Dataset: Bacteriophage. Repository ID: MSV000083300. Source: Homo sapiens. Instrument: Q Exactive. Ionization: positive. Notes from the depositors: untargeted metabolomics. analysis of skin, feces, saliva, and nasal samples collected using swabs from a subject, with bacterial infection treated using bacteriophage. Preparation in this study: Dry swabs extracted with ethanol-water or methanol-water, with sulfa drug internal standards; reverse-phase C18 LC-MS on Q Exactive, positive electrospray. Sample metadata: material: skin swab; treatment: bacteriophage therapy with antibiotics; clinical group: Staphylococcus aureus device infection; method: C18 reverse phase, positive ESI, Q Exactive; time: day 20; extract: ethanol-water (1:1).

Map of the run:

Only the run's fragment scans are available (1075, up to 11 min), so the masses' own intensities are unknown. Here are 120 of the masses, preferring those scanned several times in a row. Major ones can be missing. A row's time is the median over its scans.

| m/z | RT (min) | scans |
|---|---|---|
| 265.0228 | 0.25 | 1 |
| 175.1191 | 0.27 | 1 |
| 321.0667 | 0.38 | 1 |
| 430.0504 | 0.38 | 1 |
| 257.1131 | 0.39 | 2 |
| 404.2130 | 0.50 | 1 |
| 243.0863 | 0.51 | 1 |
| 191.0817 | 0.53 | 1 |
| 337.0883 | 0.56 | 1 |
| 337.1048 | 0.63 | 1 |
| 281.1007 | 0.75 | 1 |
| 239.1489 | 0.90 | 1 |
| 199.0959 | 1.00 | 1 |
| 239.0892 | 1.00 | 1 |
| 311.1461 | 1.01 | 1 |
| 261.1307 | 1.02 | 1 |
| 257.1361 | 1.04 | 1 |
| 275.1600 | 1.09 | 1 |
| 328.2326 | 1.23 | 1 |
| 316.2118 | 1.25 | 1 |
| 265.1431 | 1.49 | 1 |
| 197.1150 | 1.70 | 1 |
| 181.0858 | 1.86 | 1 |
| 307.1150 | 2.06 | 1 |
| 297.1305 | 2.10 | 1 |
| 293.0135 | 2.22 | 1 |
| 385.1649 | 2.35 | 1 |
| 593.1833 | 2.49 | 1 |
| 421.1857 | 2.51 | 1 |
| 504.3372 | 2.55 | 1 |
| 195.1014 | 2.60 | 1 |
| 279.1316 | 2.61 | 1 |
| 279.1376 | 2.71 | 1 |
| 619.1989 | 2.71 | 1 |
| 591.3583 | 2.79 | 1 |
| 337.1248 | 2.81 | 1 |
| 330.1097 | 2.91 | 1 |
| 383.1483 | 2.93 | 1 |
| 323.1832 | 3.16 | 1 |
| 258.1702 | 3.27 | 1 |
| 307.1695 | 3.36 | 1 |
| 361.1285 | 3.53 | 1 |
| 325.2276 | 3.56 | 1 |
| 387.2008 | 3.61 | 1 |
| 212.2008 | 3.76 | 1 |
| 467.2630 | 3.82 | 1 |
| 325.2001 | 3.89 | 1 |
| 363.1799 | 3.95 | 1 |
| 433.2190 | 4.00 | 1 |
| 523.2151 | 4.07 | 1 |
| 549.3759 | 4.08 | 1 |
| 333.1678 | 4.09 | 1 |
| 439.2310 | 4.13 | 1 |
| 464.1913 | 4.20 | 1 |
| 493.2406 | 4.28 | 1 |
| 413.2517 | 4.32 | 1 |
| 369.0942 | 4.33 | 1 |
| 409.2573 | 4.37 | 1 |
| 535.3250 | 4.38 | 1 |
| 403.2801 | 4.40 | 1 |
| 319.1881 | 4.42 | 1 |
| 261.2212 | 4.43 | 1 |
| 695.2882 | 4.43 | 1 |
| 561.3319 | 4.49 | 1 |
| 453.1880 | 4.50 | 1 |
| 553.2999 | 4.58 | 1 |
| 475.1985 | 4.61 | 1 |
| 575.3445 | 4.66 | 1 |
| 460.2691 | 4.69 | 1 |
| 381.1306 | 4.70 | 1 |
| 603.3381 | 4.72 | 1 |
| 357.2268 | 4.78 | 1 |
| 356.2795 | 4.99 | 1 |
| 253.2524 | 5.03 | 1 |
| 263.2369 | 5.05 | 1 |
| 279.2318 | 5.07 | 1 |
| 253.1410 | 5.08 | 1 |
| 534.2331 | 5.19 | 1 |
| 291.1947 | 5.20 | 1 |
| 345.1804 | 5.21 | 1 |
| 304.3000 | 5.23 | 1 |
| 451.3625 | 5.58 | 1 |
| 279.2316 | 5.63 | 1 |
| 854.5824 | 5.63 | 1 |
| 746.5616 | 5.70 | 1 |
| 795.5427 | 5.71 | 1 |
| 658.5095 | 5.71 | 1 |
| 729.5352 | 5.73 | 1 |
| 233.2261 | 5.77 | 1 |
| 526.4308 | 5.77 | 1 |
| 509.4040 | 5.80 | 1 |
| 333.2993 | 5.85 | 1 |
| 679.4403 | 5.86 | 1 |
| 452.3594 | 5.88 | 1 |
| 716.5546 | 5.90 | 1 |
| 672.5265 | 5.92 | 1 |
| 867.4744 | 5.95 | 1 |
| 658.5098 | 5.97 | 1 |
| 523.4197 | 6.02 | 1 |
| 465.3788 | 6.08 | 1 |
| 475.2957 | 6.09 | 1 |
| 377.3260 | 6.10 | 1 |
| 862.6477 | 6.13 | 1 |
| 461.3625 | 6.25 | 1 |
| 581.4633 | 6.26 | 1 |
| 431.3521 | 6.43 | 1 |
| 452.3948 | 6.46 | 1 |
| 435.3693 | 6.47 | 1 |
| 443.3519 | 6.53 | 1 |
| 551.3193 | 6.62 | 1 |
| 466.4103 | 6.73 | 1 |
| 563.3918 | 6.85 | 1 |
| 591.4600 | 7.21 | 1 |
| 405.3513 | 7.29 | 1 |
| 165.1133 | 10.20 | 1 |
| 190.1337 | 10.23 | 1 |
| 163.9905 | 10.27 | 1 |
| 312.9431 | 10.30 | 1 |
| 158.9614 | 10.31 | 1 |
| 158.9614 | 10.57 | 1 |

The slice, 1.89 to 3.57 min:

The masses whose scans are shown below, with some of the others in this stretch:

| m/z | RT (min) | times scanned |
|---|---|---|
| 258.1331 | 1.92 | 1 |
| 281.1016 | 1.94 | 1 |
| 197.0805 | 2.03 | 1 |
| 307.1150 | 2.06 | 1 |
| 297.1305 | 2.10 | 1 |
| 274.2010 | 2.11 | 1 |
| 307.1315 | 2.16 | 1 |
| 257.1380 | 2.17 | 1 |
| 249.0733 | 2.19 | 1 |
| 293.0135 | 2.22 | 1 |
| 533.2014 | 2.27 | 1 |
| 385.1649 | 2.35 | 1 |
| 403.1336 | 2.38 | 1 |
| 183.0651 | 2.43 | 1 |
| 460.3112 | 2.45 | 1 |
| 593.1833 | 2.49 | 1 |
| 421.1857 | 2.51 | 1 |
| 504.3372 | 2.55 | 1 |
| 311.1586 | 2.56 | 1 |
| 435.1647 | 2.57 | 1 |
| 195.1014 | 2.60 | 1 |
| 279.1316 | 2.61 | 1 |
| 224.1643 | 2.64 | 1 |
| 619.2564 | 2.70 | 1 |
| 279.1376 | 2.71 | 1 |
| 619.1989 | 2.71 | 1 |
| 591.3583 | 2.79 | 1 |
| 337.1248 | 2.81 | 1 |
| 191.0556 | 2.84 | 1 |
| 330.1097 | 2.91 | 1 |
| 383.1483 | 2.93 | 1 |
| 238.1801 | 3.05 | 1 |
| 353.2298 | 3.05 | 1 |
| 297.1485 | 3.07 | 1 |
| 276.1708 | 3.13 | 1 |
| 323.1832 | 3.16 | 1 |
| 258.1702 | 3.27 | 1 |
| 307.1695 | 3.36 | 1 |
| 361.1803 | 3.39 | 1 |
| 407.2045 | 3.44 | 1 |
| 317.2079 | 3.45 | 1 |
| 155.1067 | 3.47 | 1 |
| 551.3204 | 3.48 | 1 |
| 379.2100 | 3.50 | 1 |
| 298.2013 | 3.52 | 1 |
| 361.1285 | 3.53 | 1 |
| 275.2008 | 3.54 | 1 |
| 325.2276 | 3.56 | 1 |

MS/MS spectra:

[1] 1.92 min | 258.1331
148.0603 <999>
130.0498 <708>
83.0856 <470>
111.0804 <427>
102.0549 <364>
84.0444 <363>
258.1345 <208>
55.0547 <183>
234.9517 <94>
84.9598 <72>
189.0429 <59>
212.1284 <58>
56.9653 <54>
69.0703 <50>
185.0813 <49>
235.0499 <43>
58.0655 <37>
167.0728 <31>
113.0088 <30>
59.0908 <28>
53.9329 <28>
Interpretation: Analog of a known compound (CCCCC=CC(=O)NC(CCC(N)=O)C(=O)O); mass difference +0.9840, +O -HN. Ion C12H20NO5+, neutral C12H19NO5. The formula is firmer than the structure.
Peaks:
- 258.1345 precursor
- 212.1284 C11H18NO3+ loss of CH2O2
- 148.0603 C5H10NO4+
- 130.0498 C5H8NO3+
- 111.0804 C7H11O+
- 102.0549 C4H8NO2+
- 84.0444 C4H6NO+
- 83.0856 C6H11+
- 69.0703 C5H9+
- 55.0547 C4H7+

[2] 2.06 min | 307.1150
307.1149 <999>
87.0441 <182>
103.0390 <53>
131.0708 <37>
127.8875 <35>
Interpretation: Composition C14H20NaO6+; not identified further. Confidence 0.92.
Peaks:
- 307.1149 precursor
- 131.0708 C6H11O3+
- 103.0390 C4H7O3+
- 87.0441 C4H7O2+

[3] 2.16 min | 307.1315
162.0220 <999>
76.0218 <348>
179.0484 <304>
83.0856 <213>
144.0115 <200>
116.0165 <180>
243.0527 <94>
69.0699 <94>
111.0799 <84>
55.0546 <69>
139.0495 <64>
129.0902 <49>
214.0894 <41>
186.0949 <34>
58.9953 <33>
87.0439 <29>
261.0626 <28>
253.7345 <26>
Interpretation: Likely formula C12H22N2O5S ([M+H]+, ion C12H23N2O5S+). Confidence 0.99. Class: Carboxylic acids and derivatives.
Peaks:
- 214.0894 C10H16NO2S+ loss of C2H7NO3
- 179.0484 C5H11N2O3S+
- 162.0220 C5H8NO3S+
- 144.0115 C5H6NO2S+
- 139.0495 C6H7N2O2+
- 129.0902 C7H13O2+
- 116.0165 C4H6NOS+
- 111.0799 C7H11O+
- 83.0856 C6H11+
- 76.0218 C2H6NS+
- 69.0699 C5H9+
- 55.0546 C4H7+

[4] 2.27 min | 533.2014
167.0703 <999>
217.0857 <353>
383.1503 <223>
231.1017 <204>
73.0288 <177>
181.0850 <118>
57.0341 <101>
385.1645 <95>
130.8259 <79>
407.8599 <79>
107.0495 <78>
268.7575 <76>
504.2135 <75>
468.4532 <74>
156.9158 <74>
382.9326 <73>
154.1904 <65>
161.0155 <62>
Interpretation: Composition C27H33O11+; not identified further. Confidence 0.99.
Peaks:
- 385.1645 C22H25O6+
- 383.1503 C22H23O6+
- 231.1017 C14H15O3+
- 217.0857 C13H13O3+
- 181.0850 C10H13O3+
- 167.0703 C9H11O3+
- 107.0495 C7H7O+
- 73.0288 C3H5O2+
- 57.0341 C3H5O+

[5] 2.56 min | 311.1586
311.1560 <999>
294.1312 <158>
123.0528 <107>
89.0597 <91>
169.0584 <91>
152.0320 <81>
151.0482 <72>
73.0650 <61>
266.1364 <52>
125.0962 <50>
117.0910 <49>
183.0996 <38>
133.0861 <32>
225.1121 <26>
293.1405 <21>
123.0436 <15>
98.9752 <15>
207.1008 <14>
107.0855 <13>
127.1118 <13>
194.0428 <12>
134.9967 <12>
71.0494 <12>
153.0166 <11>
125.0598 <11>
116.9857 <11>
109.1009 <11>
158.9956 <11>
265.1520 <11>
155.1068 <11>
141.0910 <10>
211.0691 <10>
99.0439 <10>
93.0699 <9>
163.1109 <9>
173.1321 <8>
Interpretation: Likely formula C13H24N2O5 ([M+Na]+, ion C13H24N2NaO5+). Confidence 0.93.
Ranked candidates for C13H24N2O5 [M+Na]+:
- 5-amino-2-(3-hydroxyoctanoylamino)-5-oxopentanoic acid, CCCCCC(O)CC(=O)NC(CCC(N)=O)C(=O)O (in silico): 0.15
- CC(C)CCC(O)CC(=O)NC(CCC(N)=O)C(=O)O (in silico): 0.03
- none of these: 0.82
Peaks:
- 311.1560 precursor
- 294.1312 C13H21NNaO5+ loss of NH3
- 266.1364 C12H21NNaO4+ loss of CH3NO
- 265.1520 C12H22N2NaO3+ loss of CH2O2
- 225.1121 C12H17O4+
- 211.0691 C7H12N2NaO4+
- 207.1008 C12H15O3+
- 194.0428 C7H9NNaO4+
- 183.0996 C8H16NaO3+
- 169.0584 C5H10N2NaO3+
- 163.1109 C11H15O+
- 155.1068 C9H15O2+
- 153.0166 C5H6NaO4+
- 152.0320 C5H7NNaO3+
- 151.0482 C5H8N2NaO2+
- 141.0910 C8H13O2+
- 133.0861 C6H13O3+
- 127.1118 C8H15O+
- 125.0962 C8H13O+
- 123.0528 C4H8N2NaO+
- 123.0436 C7H7O2+
- 117.0910 C6H13O2+
- 109.1009 C8H13+
- 107.0855 C8H11+
- 99.0439 C5H7O2+
- 93.0699 C7H9+
- 89.0597 C4H9O2+
- 73.0650 C4H9O+
- 71.0494 C4H7O+

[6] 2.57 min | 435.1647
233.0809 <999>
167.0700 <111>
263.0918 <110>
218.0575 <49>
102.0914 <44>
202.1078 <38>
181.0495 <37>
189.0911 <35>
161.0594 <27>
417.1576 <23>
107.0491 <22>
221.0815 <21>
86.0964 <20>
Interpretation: [M+H]+ of C22H26O9; best candidate, uncertain: Ciwujiatone, COc1cc(C(=O)C2COC(c3cc(OC)c(O)c(OC)c3)C2CO)cc(OC)c1O. Confidence 0.65. Class: Furanoid lignans.
Ranked candidates for C22H26O9 [M+H]+:
- Ciwujiatone, COc1cc(C(=O)C2COC(c3cc(OC)c(O)c(OC)c3)C2CO)cc(OC)c1O: 0.65
- none of these: 0.35
Peaks:
- 263.0918 C14H15O5+
- 233.0809 C13H13O4+
- 167.0700 C9H11O3+

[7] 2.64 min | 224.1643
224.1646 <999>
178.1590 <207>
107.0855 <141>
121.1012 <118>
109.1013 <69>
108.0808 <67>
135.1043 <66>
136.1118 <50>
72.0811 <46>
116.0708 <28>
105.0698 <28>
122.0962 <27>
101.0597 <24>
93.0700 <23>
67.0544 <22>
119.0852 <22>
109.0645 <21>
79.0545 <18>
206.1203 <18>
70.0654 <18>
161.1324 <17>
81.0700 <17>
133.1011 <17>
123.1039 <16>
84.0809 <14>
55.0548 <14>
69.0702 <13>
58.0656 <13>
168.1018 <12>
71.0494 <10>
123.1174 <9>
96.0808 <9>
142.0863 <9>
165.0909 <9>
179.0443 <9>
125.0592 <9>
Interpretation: Composition C13H22NO2+; not identified further. Confidence 0.99.
Peaks:
- 224.1646 precursor
- 178.1590 C12H20N+ loss of CH2O2
- 168.1018 C9H14NO2+ loss of C4H8
- 165.0909 C10H13O2+ loss of C3H9N
- 161.1324 C12H17+ loss of CH5NO2
- 142.0863 C7H12NO2+ loss of C6H10
- 136.1118 C9H14N+ loss of C4H8O2
- 135.1043 C9H13N+•
- 133.1011 C10H13+ loss of C3H9NO2
- 125.0592 C7H9O2+ loss of C6H13N
- 123.1174 C9H15+
- 122.0962 C8H12N+
- 121.1012 C9H13+
- 119.0852 C9H11+
- 116.0708 C5H10NO2+
- 109.1013 C8H13+
- 109.0645 C7H9O+
- 108.0808 C7H10N+
- 107.0855 C8H11+
- 105.0698 C8H9+
- 101.0597 C5H9O2+
- 96.0808 C6H10N+
- 93.0700 C7H9+
- 84.0809 C5H10N+
- 81.0700 C6H9+
- 79.0545 C6H7+
- 72.0811 C4H10N+
- 71.0494 C4H7O+
- 70.0654 C4H8N+
- 69.0702 C5H9+
- 67.0544 C5H7+
- 58.0656 C3H8N+
- 55.0548 C4H7+

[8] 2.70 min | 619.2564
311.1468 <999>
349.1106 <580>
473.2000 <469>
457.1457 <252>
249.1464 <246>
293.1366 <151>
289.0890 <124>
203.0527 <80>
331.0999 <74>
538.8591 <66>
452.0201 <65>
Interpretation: Likely formula C26H44O15 ([M+Na]+, ion C26H44NaO15+). Confidence 0.96. Class: Fatty Acyls.
Peaks:
- 473.2000 C20H34NaO11+
- 349.1106 C12H22NaO10+
- 331.0999 C12H20NaO9+
- 311.1468 C14H24NaO6+
- 293.1366 C14H22NaO5+
- 289.0890 C10H18NaO8+
- 249.1464 C13H22NaO3+
- 203.0527 C6H12NaO6+

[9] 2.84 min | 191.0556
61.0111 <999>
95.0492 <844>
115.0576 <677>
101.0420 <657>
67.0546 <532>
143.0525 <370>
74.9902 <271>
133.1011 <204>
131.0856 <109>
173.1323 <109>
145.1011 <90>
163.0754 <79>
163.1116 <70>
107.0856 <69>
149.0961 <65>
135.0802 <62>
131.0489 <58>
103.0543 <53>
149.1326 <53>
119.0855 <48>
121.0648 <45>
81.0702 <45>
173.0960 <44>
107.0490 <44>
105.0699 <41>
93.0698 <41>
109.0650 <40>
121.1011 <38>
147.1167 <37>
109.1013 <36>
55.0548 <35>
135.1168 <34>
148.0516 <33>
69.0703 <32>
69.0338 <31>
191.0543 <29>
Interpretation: Likely formula C8H14OS2 ([M+H]+, ion C8H15OS2+). Confidence 0.82.
Peaks:
- 191.0543 precursor
- 143.0525 C7H11OS+ loss of CH4S
- 115.0576 C6H11S+ loss of C2H4OS
- 109.0650 C7H9O+
- 107.0856 C8H11+
- 105.0699 C8H9+
- 103.0543 C8H7+
- 101.0420 C5H9S+ loss of C3H6OS
- 95.0492 C6H7O+
- 93.0698 C7H9+
- 81.0702 C6H9+
- 74.9902 C2H3OS+
- 67.0546 C5H7+
- 61.0111 C2H5S+

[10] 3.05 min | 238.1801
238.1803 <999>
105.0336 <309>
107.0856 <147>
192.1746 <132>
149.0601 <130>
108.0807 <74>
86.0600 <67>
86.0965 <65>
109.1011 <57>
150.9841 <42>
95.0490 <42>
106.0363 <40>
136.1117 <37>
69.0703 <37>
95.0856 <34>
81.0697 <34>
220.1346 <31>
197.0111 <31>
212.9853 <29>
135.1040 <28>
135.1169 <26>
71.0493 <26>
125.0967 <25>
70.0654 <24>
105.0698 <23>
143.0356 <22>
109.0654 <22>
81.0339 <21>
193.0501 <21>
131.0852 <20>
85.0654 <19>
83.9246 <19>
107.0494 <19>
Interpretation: Ion formula probably C14H24NO2+. Confidence 0.89.
Peaks:
- 238.1803 precursor
- 192.1746 C13H22N+ loss of CH2O2
- 136.1117 C9H14N+
- 135.1169 C10H15+
- 125.0967 C8H13O+
- 109.1011 C8H13+
- 109.0654 C7H9O+
- 108.0807 C7H10N+
- 107.0856 C8H11+
- 107.0494 C7H7O+
- 105.0698 C8H9+
- 105.0336 C7H5O+
- 95.0856 C7H11+
- 95.0490 C6H7O+
- 86.0965 C5H12N+
- 86.0600 C4H8NO+
- 85.0654 C5H9O+
- 81.0697 C6H9+
- 81.0339 C5H5O+
- 71.0493 C4H7O+
- 70.0654 C4H8N+
- 69.0703 C5H9+

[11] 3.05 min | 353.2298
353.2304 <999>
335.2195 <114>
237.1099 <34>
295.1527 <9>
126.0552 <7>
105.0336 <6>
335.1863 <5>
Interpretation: Likely formula C18H34O5 ([M+Na]+, ion C18H34NaO5+). Confidence 0.97.
Peaks:
- 353.2304 precursor
- 335.2195 C18H32NaO4+ loss of H2O
- 295.1527 C14H24NaO5+ loss of C4H10
- 237.1099 C11H18NaO4+
- 105.0336 C7H5O+

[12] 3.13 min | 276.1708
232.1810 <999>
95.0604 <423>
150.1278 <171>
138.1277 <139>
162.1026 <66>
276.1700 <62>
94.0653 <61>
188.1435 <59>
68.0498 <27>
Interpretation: Composition C15H22N3O2+; not identified further. Confidence 0.95.
Ranked candidates for C15H21N3O2 [M+H]+:
- CCCCCc1cccn1C(Cc1cnc[nH]1)C(=O)O (in silico): 0.12
- none of these: 0.88
Peaks:
- 276.1700 precursor
- 232.1810 C14H22N3+ loss of CO2
- 188.1435 C13H18N+ loss of C2H4N2O2
- 162.1026 C9H12N3+
- 150.1278 C10H16N+
- 138.1277 C9H16N+
- 95.0604 C5H7N2+
- 94.0653 C6H8N+

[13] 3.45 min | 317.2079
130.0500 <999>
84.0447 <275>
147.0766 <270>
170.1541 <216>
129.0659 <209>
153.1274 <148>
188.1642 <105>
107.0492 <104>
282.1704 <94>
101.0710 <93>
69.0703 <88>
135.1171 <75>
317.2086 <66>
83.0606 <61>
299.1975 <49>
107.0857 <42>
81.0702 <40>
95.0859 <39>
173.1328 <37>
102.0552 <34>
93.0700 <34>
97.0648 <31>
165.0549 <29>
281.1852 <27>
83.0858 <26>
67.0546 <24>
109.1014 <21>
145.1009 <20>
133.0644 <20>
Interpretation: Likely formula C15H28N2O5 ([M+H]+, ion C15H29N2O5+). Confidence 0.99. Class: Carboxylic acids and derivatives.
Ranked candidates for C15H28N2O5 [M+H]+:
- 3-hydroxydecanoyl glutamine, CCCCCCCC(O)CC(=O)NC(CCC(N)=O)C(=O)O (in silico): 0.12
- NC(=O)CCC(NC(=O)CCCCCCCCCO)C(=O)O (in silico): 0.03
- none of these: 0.85
Peaks:
- 317.2086 precursor
- 299.1975 C15H27N2O4+ loss of H2O
- 282.1704 C15H24NO4+ loss of H2O + NH3
- 188.1642 C10H22NO2+
- 170.1541 C10H20NO+
- 153.1274 C10H17O+
- 147.0766 C5H11N2O3+
- 135.1171 C10H15+
- 130.0500 C5H8NO3+
- 129.0659 C5H9N2O2+
- 107.0857 C8H11+
- 107.0492 C7H7O+
- 101.0710 C4H9N2O+
- 84.0447 C4H6NO+
- 83.0606 C4H7N2+
- 69.0703 C5H9+

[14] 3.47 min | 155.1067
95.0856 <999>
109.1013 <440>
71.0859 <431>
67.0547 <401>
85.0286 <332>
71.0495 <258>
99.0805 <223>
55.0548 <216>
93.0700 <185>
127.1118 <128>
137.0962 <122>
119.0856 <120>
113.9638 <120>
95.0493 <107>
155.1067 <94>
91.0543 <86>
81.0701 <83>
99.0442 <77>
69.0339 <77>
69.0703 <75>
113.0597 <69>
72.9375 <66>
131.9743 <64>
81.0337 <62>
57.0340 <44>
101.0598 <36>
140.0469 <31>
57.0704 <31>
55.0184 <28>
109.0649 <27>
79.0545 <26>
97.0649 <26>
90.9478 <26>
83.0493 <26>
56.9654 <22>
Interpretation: Composition C9H15O2+; not identified further. Confidence 1.00.
Peaks:
- 155.1067 precursor
- 137.0962 C9H13O+ loss of H2O
- 127.1118 C8H15O+ loss of CO
- 119.0856 C9H11+ loss of 2 H2O
- 113.0597 C6H9O2+ loss of C3H6
- 109.1013 C8H13+ loss of CH2O2
- 99.0805 C6H11O+ loss of C3H4O
- 99.0442 C5H7O2+ loss of C4H8
- 95.0856 C7H11+ loss of C2H4O2
- 95.0493 C6H7O+ loss of C3H8O
- 93.0700 C7H9+ loss of C2H6O2
- 91.0543 C7H7+
- 85.0286 C4H5O2+ loss of C5H10
- 81.0701 C6H9+ loss of C3H6O2
- 81.0337 C5H5O+ loss of C4H10O
- 71.0859 C5H11+ loss of C4H4O2
- 71.0495 C4H7O+ loss of C5H8O
- 69.0703 C5H9+ loss of C4H6O2
- 69.0339 C4H5O+ loss of C5H10O
- 67.0547 C5H7+ loss of C4H8O2
- 57.0340 C3H5O+ loss of C6H10O
- 55.0548 C4H7+

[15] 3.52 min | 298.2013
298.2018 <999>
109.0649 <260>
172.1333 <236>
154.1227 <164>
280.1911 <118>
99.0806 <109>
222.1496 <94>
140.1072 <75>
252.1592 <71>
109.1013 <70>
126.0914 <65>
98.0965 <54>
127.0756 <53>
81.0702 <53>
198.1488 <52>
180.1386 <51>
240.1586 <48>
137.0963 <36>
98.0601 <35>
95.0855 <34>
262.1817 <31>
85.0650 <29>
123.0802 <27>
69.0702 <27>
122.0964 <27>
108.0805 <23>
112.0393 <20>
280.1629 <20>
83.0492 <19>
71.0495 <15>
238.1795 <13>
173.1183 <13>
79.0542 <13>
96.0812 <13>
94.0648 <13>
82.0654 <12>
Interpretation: Composition C16H28NO4+; not identified further. Confidence 1.00.
Peaks:
- 298.2018 precursor
- 280.1911 C16H26NO3+ loss of H2O
- 252.1592 C14H22NO3+ loss of C2H6O
- 240.1586 C13H22NO3+ loss of C3H6O
- 238.1795 C14H24NO2+ loss of C2H4O2
- 222.1496 C13H20NO2+ loss of C3H8O2
- 198.1488 C11H20NO2+
- 180.1386 C11H18NO+
- 172.1333 C9H18NO2+
- 154.1227 C9H16NO+
- 140.1072 C8H14NO+
- 137.0963 C9H13O+
- 127.0756 C7H11O2+
- 126.0914 C7H12NO+
- 123.0802 C8H11O+
- 122.0964 C8H12N+
- 112.0393 C5H6NO2+
- 109.1013 C8H13+
- 109.0649 C7H9O+
- 108.0805 C7H10N+
- 99.0806 C6H11O+
- 98.0965 C6H12N+
- 98.0601 C5H8NO+
- 96.0812 C6H10N+
- 95.0855 C7H11+
- 94.0648 C6H8N+
- 85.0650 C5H9O+
- 83.0492 C5H7O+
- 82.0654 C5H8N+
- 81.0702 C6H9+
- 79.0542 C6H7+
- 71.0495 C4H7O+
- 69.0702 C5H9+

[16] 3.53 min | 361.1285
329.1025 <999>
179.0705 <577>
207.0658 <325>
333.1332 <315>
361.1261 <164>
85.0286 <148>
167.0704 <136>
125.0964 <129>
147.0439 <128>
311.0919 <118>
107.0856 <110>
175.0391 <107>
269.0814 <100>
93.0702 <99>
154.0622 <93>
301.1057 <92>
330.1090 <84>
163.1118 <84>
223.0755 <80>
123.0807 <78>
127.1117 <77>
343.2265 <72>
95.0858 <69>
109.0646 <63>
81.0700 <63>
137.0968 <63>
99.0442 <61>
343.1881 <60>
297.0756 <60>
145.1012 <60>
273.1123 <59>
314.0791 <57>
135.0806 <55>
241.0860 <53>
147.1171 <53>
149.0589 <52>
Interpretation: Likely formula C19H20O7 ([M+H]+, ion C19H21O7+). Confidence 0.74.
Peaks:
- 361.1261 precursor
- 333.1332 C18H21O6+ loss of CO
- 329.1025 C18H17O6+ loss of CH4O
- 311.0919 C18H15O5+
- 297.0756 C17H13O5+
- 273.1123 C16H17O4+ loss of C3H4O3
- 269.0814 C16H13O4+ loss of C3H8O3
- 241.0860 C15H13O3+
- 223.0755 C15H11O2+
- 207.0658 C11H11O4+
- 179.0705 C10H11O3+
- 175.0391 C10H7O3+
- 167.0704 C9H11O3+
- 163.1118 C11H15O+
- 149.0589 C9H9O2+
- 147.1171 C11H15+
- 147.0439 C9H7O2+
- 145.1012 C11H13+
- 137.0968 C9H13O+
- 135.0806 C9H11O+
- 127.1117 C8H15O+
- 125.0964 C8H13O+
- 123.0807 C8H11O+
- 109.0646 C7H9O+
- 107.0856 C8H11+
- 99.0442 C5H7O2+
- 95.0858 C7H11+
- 93.0702 C7H9+
- 85.0286 C4H5O2+
- 81.0700 C6H9+

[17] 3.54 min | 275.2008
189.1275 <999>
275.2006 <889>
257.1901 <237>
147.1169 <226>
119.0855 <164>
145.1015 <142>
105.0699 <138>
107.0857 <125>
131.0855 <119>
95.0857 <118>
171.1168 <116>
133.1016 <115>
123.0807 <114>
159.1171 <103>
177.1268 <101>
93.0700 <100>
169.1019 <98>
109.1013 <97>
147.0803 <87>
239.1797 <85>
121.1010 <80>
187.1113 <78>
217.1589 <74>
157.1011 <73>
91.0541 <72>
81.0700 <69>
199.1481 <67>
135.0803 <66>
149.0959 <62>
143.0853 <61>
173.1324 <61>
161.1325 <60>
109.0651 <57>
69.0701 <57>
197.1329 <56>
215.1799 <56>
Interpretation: Composition C18H27O2+; not identified further. Confidence 1.00.
Peaks:
- 275.2006 precursor
- 257.1901 C18H25O+ loss of H2O
- 239.1797 C18H23+ loss of 2 H2O
- 217.1589 C15H21O+ loss of C3H6O
- 215.1799 C16H23+ loss of C2H4O2
- 199.1481 C15H19+ loss of C3H8O2
- 197.1329 C15H17+
- 189.1275 C13H17O+ loss of C5H10O
- 187.1113 C13H15O+ loss of C5H12O
- 177.1268 C12H17O+ loss of C6H10O
- 173.1324 C13H17+
- 171.1168 C13H15+
- 161.1325 C12H17+
- 159.1171 C12H15+
- 157.1011 C12H13+
- 149.0959 C10H13O+
- 147.1169 C11H15+
- 147.0803 C10H11O+
- 145.1015 C11H13+
- 143.0853 C11H11+
- 135.0803 C9H11O+
- 133.1016 C10H13+
- 131.0855 C10H11+
- 123.0807 C8H11O+
- 121.1010 C9H13+
- 119.0855 C9H11+
- 109.1013 C8H13+
- 109.0651 C7H9O+
- 107.0857 C8H11+
- 105.0699 C8H9+
- 95.0857 C7H11+
- 93.0700 C7H9+
- 91.0541 C7H7+
- 81.0700 C6H9+
- 69.0701 C5H9+

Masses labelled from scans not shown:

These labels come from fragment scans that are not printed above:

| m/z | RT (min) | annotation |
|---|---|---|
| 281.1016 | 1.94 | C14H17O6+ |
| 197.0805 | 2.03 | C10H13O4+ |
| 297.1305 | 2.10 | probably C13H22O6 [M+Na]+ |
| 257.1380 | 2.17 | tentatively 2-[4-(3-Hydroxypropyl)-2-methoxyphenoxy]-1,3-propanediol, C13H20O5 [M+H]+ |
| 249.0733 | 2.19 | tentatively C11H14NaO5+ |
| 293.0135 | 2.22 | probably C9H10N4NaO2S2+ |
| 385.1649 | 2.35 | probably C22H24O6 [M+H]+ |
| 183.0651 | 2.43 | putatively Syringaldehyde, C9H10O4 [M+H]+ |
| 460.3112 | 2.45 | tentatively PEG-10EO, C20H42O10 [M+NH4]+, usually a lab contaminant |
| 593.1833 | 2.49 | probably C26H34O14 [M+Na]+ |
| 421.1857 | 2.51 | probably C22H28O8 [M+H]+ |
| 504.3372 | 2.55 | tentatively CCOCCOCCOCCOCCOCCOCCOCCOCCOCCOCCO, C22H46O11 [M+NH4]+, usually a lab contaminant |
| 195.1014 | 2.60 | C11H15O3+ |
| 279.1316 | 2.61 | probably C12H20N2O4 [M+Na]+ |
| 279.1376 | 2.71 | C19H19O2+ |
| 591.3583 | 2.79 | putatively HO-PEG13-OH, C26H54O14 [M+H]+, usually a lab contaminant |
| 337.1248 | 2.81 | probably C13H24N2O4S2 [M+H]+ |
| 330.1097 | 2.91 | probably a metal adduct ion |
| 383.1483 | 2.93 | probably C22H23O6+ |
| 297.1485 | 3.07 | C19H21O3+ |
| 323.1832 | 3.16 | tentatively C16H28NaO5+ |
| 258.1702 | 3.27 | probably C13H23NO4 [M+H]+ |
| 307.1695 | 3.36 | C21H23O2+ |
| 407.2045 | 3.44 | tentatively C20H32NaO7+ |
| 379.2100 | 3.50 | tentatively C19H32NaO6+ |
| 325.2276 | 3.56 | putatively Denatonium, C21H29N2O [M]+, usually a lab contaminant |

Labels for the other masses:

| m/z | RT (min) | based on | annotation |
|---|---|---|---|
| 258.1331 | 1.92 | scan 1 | C12H20NO5+ |
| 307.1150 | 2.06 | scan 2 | C14H20NaO6+ |
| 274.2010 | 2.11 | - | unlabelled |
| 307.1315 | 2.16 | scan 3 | probably C12H22N2O5S [M+H]+ |
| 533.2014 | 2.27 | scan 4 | C27H33O11+ |
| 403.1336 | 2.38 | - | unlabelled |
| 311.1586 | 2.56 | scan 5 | probably C13H24N2O5 [M+Na]+ |
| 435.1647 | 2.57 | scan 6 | tentatively Ciwujiatone, C22H26O9 [M+H]+ |
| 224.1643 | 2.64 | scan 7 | C13H22NO2+ |
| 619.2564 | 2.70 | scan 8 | probably C26H44O15 [M+Na]+ |
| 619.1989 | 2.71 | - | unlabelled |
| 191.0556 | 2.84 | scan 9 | probably C8H14OS2 [M+H]+ |
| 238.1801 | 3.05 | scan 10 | tentatively C14H24NO2+ |
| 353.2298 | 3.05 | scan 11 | probably C18H34O5 [M+Na]+ |
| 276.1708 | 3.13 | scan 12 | C15H22N3O2+ |
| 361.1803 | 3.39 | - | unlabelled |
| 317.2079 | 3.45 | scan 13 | probably C15H28N2O5 [M+H]+ |
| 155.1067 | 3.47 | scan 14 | C9H15O2+ |
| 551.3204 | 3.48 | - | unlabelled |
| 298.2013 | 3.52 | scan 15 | C16H28NO4+ |
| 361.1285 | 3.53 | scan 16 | probably C19H20O7 [M+H]+ |
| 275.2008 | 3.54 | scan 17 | C18H27O2+ |